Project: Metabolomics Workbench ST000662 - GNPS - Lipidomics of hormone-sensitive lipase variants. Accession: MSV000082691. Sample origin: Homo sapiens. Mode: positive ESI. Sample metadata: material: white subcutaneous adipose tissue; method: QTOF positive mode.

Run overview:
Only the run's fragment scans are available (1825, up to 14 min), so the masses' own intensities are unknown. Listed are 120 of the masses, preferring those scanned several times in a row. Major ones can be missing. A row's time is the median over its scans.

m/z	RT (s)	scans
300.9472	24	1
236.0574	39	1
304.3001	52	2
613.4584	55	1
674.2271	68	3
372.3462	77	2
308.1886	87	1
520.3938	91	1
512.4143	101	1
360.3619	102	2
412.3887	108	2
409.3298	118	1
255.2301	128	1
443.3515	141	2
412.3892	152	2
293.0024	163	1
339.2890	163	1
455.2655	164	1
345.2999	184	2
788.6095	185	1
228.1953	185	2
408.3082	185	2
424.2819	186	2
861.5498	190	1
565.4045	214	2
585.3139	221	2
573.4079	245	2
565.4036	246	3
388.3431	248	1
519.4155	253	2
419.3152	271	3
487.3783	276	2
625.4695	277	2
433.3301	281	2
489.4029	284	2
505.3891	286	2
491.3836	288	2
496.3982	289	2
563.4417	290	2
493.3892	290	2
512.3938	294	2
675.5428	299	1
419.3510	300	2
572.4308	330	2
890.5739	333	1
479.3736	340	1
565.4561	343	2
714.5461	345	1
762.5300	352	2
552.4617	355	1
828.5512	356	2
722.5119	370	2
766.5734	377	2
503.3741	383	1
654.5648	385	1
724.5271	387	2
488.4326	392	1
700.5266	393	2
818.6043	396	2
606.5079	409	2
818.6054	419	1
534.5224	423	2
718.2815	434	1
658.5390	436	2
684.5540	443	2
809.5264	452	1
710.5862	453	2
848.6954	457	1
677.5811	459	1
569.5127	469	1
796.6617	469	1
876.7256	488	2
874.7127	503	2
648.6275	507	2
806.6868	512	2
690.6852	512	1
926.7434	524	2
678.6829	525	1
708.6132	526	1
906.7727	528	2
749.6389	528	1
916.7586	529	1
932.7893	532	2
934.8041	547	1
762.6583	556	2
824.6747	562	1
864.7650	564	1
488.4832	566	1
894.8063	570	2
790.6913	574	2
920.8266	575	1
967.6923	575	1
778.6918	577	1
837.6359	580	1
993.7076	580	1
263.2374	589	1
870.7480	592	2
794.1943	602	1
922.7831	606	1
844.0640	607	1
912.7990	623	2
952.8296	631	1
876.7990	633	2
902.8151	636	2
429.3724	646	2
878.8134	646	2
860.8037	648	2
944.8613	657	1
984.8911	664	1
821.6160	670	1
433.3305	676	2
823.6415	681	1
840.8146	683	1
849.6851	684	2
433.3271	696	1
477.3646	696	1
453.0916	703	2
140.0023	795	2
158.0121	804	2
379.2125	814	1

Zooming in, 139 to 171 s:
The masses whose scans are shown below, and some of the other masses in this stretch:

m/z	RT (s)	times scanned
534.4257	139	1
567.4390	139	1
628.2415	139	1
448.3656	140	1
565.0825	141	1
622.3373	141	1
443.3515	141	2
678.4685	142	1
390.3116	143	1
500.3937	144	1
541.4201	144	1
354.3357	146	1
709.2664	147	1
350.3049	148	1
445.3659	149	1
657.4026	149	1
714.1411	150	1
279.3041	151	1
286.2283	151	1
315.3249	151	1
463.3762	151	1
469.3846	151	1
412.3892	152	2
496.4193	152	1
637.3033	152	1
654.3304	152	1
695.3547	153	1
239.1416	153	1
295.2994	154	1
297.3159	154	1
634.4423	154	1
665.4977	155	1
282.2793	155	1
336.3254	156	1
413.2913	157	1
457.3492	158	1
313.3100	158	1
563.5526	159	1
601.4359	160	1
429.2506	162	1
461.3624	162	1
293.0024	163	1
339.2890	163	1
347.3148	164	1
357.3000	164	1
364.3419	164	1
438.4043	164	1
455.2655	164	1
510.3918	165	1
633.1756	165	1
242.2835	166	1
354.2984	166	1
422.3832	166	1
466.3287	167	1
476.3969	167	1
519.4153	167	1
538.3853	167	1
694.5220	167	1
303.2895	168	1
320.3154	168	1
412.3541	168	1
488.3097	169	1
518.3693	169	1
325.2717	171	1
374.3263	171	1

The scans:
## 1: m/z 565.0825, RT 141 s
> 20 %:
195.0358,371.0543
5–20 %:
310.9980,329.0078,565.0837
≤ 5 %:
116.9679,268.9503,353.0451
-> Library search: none. Candidate ion formulas, none certain: C27H22N2O8PS+, score 0.13.

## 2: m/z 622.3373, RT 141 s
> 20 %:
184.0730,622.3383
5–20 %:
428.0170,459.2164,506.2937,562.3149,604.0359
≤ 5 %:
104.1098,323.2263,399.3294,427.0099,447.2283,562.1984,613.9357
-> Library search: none. Candidate ion formulas, none certain: C36H48NO8+, score 0.10.

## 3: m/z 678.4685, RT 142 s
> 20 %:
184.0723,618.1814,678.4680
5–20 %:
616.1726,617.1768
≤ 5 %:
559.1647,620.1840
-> Ion formula probably C35H69NO9P+.

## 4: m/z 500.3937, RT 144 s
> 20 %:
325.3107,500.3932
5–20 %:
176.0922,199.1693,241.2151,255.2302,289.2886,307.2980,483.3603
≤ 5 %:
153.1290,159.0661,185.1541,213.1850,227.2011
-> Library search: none. Candidate ion formulas, none certain: C28H54NO6+, score 0.66. Under C28H54NO6+: assigned ions: 325.3107 C21H41O2+, 307.2980 C21H39O+, 176.0922 C7H14NO4+.

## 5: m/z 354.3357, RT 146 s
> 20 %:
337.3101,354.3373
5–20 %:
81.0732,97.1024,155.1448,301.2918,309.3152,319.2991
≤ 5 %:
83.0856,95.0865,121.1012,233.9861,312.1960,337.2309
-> The ion is C22H44NO2+. A better scan would help confirm this. Confidence 0.95.

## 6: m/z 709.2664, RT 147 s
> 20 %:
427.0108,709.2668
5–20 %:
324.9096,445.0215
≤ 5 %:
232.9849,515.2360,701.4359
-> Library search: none. Candidate ion formulas, none certain: C27H50O19P+, score 0.32.

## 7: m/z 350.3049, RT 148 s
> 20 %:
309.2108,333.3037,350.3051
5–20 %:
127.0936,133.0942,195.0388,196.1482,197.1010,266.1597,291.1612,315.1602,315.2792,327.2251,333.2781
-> Ion formula probably C22H40NO2+.

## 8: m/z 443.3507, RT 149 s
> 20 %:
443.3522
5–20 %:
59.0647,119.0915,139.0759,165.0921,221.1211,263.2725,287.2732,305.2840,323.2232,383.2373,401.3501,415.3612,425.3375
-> Fragments: 305.2840 C21H37O+, 287.2732 C21H35+, 263.2725 C19H35+, 165.0921 C10H13O2+, 139.0759 C8H11O2+. The ion is C29H47O3+.

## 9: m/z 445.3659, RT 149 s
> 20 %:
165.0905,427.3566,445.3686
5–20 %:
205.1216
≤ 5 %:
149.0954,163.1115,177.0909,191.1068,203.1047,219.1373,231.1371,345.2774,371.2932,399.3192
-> Peaks explained: 427.3566 C29H47O2+, 205.1216 C13H17O2+, 165.0905 C10H13O2+. The ion is C29H49O3+. Confidence 1.00.

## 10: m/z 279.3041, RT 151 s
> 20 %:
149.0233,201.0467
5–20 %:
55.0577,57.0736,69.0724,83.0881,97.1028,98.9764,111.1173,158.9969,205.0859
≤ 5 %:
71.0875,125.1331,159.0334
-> Assigned product ions: 125.1331 C9H17+, 111.1173 C8H15+. The ion is C20H39+. Some main peaks are unassigned, so the spectrum may be mixed.

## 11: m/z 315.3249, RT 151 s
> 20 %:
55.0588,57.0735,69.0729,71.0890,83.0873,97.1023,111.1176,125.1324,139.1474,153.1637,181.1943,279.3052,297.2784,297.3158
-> Peaks explained: 279.3052 C20H39+, 111.1176 C8H15+, 97.1023 C7H13+. Ion C20H43O2+, likely [M+H]+ of C20H42O2; structure open. Confidence 0.96.

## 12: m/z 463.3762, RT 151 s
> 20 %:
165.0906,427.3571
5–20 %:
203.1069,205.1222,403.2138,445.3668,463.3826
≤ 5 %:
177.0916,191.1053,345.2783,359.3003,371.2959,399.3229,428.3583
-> The ion is C29H51O4+. Confidence 1.00.

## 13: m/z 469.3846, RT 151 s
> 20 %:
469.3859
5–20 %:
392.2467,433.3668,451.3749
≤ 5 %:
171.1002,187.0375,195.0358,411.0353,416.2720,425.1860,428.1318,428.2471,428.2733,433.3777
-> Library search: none. No formula scored well. Losses from the precursor: H2O to 451.3749, 2 H2O to 433.3668.

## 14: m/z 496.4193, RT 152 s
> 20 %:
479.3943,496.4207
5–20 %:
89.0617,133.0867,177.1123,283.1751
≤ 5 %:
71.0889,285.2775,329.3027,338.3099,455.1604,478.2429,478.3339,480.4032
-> Ion formula probably C26H58NO7+. This spectrum alone may not be enough to confirm it. Confidence 0.80.
Candidates for C26H54O7 [M+NH4]+, with the chance of each:
- 3,6,9,12,15,18-Hexaoxadotriacontan-1-ol, CCCCCCCCCCCCCCOCCOCCOCCOCCOCCOCCO 0.27
- not listed 0.73

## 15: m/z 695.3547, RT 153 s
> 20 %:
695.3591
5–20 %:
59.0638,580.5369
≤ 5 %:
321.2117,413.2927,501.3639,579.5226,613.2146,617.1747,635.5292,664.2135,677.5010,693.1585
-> Ion formula probably C35H57N2O8P2+. This ion alone may not settle the call.

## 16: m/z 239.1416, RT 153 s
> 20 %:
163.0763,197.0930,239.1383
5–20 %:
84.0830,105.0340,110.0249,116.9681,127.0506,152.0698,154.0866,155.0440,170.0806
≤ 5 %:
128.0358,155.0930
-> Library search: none. No formula scored well. Small ions: 110.0249 C5H4NO2+.

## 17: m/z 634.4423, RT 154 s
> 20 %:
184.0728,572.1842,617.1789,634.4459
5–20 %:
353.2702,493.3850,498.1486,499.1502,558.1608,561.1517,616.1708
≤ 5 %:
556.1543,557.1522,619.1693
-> Peaks explained: 353.2702 C21H37O4+, 184.0728 C5H15NO4P+. [M+H]+ of PC 25:1, C33H64NO8P (rule-based lipid annotation).

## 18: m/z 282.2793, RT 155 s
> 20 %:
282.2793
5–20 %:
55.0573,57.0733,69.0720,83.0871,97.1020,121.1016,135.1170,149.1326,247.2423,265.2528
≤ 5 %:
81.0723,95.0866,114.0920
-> Assigned product ions: 265.2528 C18H33O+, 247.2423 C18H31+, 149.1326 C11H17+, 135.1170 C10H15+, 121.1016 C9H13+, 97.1020 C7H13+. Ion C18H36NO+, likely [M+H]+ of C18H35NO; structure open. Confidence 0.90. Likely class: Fatty Acyls.

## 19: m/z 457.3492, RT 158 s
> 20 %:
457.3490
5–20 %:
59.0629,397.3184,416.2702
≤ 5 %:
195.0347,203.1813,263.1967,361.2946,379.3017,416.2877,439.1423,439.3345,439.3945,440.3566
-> The ion is C24H50NaO6+. This ion alone may not settle the call.

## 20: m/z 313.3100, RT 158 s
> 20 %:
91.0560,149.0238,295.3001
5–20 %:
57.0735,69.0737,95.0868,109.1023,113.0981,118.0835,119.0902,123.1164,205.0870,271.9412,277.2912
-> Fragment formulas: 295.3001 C20H39O+, 277.2912 C20H37+. Ion C20H41O2+, likely [M+H]+ of C20H40O2; structure open. Confidence 0.76.

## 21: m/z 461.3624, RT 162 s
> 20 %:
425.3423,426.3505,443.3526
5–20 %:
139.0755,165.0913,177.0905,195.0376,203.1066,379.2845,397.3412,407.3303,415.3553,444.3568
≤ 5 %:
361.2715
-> Assigned product ions: 443.3526 C29H47O3+, 425.3423 C29H45O2+, 379.2845 C23H39O4+, 165.0913 C10H13O2+. The ion is C29H49O4+. Confidence 0.98.

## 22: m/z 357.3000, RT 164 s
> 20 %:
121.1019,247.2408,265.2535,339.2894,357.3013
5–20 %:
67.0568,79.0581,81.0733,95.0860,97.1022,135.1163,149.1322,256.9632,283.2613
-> Fragments: 339.2894 C21H39O3+, 265.2535 C18H33O+, 247.2408 C18H31+, 121.1019 C9H13+. Lipid MG 18:1 (C21H40O4, [M+H]+), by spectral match.

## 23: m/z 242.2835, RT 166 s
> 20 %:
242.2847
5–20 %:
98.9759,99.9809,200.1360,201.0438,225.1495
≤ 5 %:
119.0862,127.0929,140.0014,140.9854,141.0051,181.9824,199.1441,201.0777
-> Ion formula probably C16H36N+.

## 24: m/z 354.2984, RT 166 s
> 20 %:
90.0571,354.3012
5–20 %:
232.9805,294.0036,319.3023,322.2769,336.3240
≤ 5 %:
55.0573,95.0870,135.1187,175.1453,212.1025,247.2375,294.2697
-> The ion is C21H40NO3+.

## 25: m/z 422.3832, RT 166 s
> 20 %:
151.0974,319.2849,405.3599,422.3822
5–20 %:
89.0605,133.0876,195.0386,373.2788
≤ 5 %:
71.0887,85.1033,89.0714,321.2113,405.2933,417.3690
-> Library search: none. No formula scored well. Losses from the precursor: NH3 to 405.3599. Small ions: 89.0605 C4H9O2+.

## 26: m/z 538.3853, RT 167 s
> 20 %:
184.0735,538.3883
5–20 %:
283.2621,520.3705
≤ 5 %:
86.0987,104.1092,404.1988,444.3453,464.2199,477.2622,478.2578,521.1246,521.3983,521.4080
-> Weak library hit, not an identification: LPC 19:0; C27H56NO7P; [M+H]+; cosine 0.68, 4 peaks. Candidate ion formulas, none certain: C27H57NO7P+, score 0.20.

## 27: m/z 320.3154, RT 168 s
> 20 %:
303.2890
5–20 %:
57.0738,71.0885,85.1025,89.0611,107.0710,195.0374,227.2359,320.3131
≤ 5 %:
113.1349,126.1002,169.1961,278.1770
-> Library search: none. No formula scored well. Losses from the precursor: NH3 to 303.2890. Small ions: 107.0710 C4H11O3+.

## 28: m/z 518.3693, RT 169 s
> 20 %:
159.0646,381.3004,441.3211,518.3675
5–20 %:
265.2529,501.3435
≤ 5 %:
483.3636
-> Assigned product ions: 381.3004 C23H41O4+, 159.0646 C7H11O4+. Tentatively 2,3-diacetyloxypropyl 12-acetyloxyoctadecanoate, CCCCCCC(CCCCCCCCCCC(=O)OCC(COC(C)=O)OC(C)=O)OC(C)=O or a related isomer (C27H48O8, [M+NH4]+). Confidence 0.52.
Candidates for C27H48O8 [M+NH4]+, with the chance of each:
- 2,3-diacetyloxypropyl 12-acetyloxyoctadecanoate, CCCCCCC(CCCCCCCCCCC(=O)OCC(COC(C)=O)OC(C)=O)OC(C)=O 0.39
- 1,3-diacetyloxypropan-2-yl 12-acetyloxyoctadecanoate, CCCCCCC(CCCCCCCCCCC(=O)OC(COC(C)=O)COC(C)=O)OC(C)=O 0.07
- 2,3-diacetyloxypropyl 10-acetyloxyoctadecanoate, CCCCCCCCC(CCCCCCCCC(=O)OCC(COC(C)=O)OC(C)=O)OC(C)=O 0.04
- not listed 0.50

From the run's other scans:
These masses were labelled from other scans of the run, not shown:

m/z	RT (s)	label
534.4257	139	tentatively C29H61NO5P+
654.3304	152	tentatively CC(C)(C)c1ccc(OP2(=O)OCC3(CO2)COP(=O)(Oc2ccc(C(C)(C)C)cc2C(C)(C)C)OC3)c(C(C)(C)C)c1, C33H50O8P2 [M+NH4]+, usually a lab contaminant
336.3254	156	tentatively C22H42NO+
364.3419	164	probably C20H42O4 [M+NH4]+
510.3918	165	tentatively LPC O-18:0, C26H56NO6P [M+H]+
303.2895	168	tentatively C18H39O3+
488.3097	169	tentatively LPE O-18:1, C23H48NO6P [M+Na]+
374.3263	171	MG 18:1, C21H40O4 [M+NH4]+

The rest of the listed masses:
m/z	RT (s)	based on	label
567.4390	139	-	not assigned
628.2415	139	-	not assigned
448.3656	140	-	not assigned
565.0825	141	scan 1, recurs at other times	not assigned (perhaps background, or a peak's tail)
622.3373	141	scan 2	not assigned
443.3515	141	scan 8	probably C29H47O3+
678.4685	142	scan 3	tentatively C35H69NO9P+
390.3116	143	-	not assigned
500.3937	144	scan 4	not assigned
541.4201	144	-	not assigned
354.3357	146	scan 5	probably C22H44NO2+
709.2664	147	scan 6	not assigned
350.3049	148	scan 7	tentatively C22H40NO2+
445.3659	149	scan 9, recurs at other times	C29H49O3+ (perhaps background, or a peak's tail)
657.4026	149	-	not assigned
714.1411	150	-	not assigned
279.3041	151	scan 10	probably C20H39+ (the spectrum may be mixed)
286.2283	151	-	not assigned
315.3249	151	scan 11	probably C20H42O2 [M+H]+
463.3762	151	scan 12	C29H51O4+
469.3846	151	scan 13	not assigned
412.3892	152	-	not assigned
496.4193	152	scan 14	tentatively C26H58NO7+
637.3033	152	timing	probably [M+H]+ of the molecule that gives 654.3304 (C33H50O8P2), usually a lab contaminant
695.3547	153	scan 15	tentatively C35H57N2O8P2+
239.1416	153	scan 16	not assigned
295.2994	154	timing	probably [M+H-H2O]+ of the molecule that gives 313.3100 (C20H40O2)
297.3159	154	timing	probably [M+H-H2O]+ of the molecule that gives 315.3249 (C20H42O2)
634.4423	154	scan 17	PC 25:1, C33H64NO8P [M+H]+
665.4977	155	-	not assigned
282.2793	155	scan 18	probably C18H35NO [M+H]+
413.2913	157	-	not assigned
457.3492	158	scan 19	probably C24H50NaO6+
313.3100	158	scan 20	probably C20H40O2 [M+H]+
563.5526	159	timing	probably [2M+H]+ of the molecule that gives 282.2793 (C18H35NO)
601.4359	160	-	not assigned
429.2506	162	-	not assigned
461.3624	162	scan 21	C29H49O4+
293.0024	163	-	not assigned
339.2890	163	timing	probably [M+H-H2O]+ of the molecule that gives 357.3000 (putatively MG 18:1)
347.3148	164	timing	probably [M+H]+ of the molecule that gives 364.3419 (C20H42O4)
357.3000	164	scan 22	putatively MG 18:1, C21H40O4 [M+H]+
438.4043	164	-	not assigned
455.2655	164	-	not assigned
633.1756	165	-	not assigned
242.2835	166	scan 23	tentatively C16H36N+
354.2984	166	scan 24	probably C21H40NO3+
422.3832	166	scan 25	not assigned
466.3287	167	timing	probably [M+H]+ of the molecule that gives 488.3097 (tentatively LPE O-18:1)
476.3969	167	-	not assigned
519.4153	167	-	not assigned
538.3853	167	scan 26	not assigned
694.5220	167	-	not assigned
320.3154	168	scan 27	not assigned
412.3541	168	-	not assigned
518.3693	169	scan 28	tentatively 2,3-diacetyloxypropyl 12-acetyloxyoctadecanoate or an isomer, C27H48O8 [M+NH4]+
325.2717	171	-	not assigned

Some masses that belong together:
- At 151 s, 2 masses probably come from one molecule, C20H42O2: 315.3249 [M+H]+ and 297.3159 [M+H-H2O]+.
- At 152 s, 2 masses probably come from one molecule, tentatively CC(C)(C)c1ccc(OP2(=O)OCC3(CO2)COP(=O)(Oc2ccc(C(C)(C)C)cc2C(C)(C)C)OC3)c(C(C)(C)C)c1 (C33H50O8P2), usually a lab contaminant: 654.3304 [M+NH4]+ and 637.3033 [M+H]+.
- At 155 s, 2 masses probably come from one molecule, C18H35NO: 282.2793 [M+H]+ and 563.5526 [2M+H]+.
- At 158 s, 2 masses probably come from one molecule, C20H40O2: 313.3100 [M+H]+ and 295.2994 [M+H-H2O]+.
- At 164 s, 2 masses probably come from one molecule, putatively MG 18:1 (C21H40O4): 357.3000 [M+H]+ and 339.2890 [M+H-H2O]+.
- At 164 s, 2 masses probably come from one molecule, C20H42O4: 364.3419 [M+NH4]+ and 347.3148 [M+H]+.
- At 169 s, 2 masses probably come from one molecule, tentatively LPE O-18:1 (C23H48NO6P): 488.3097 [M+Na]+ and 466.3287 [M+H]+.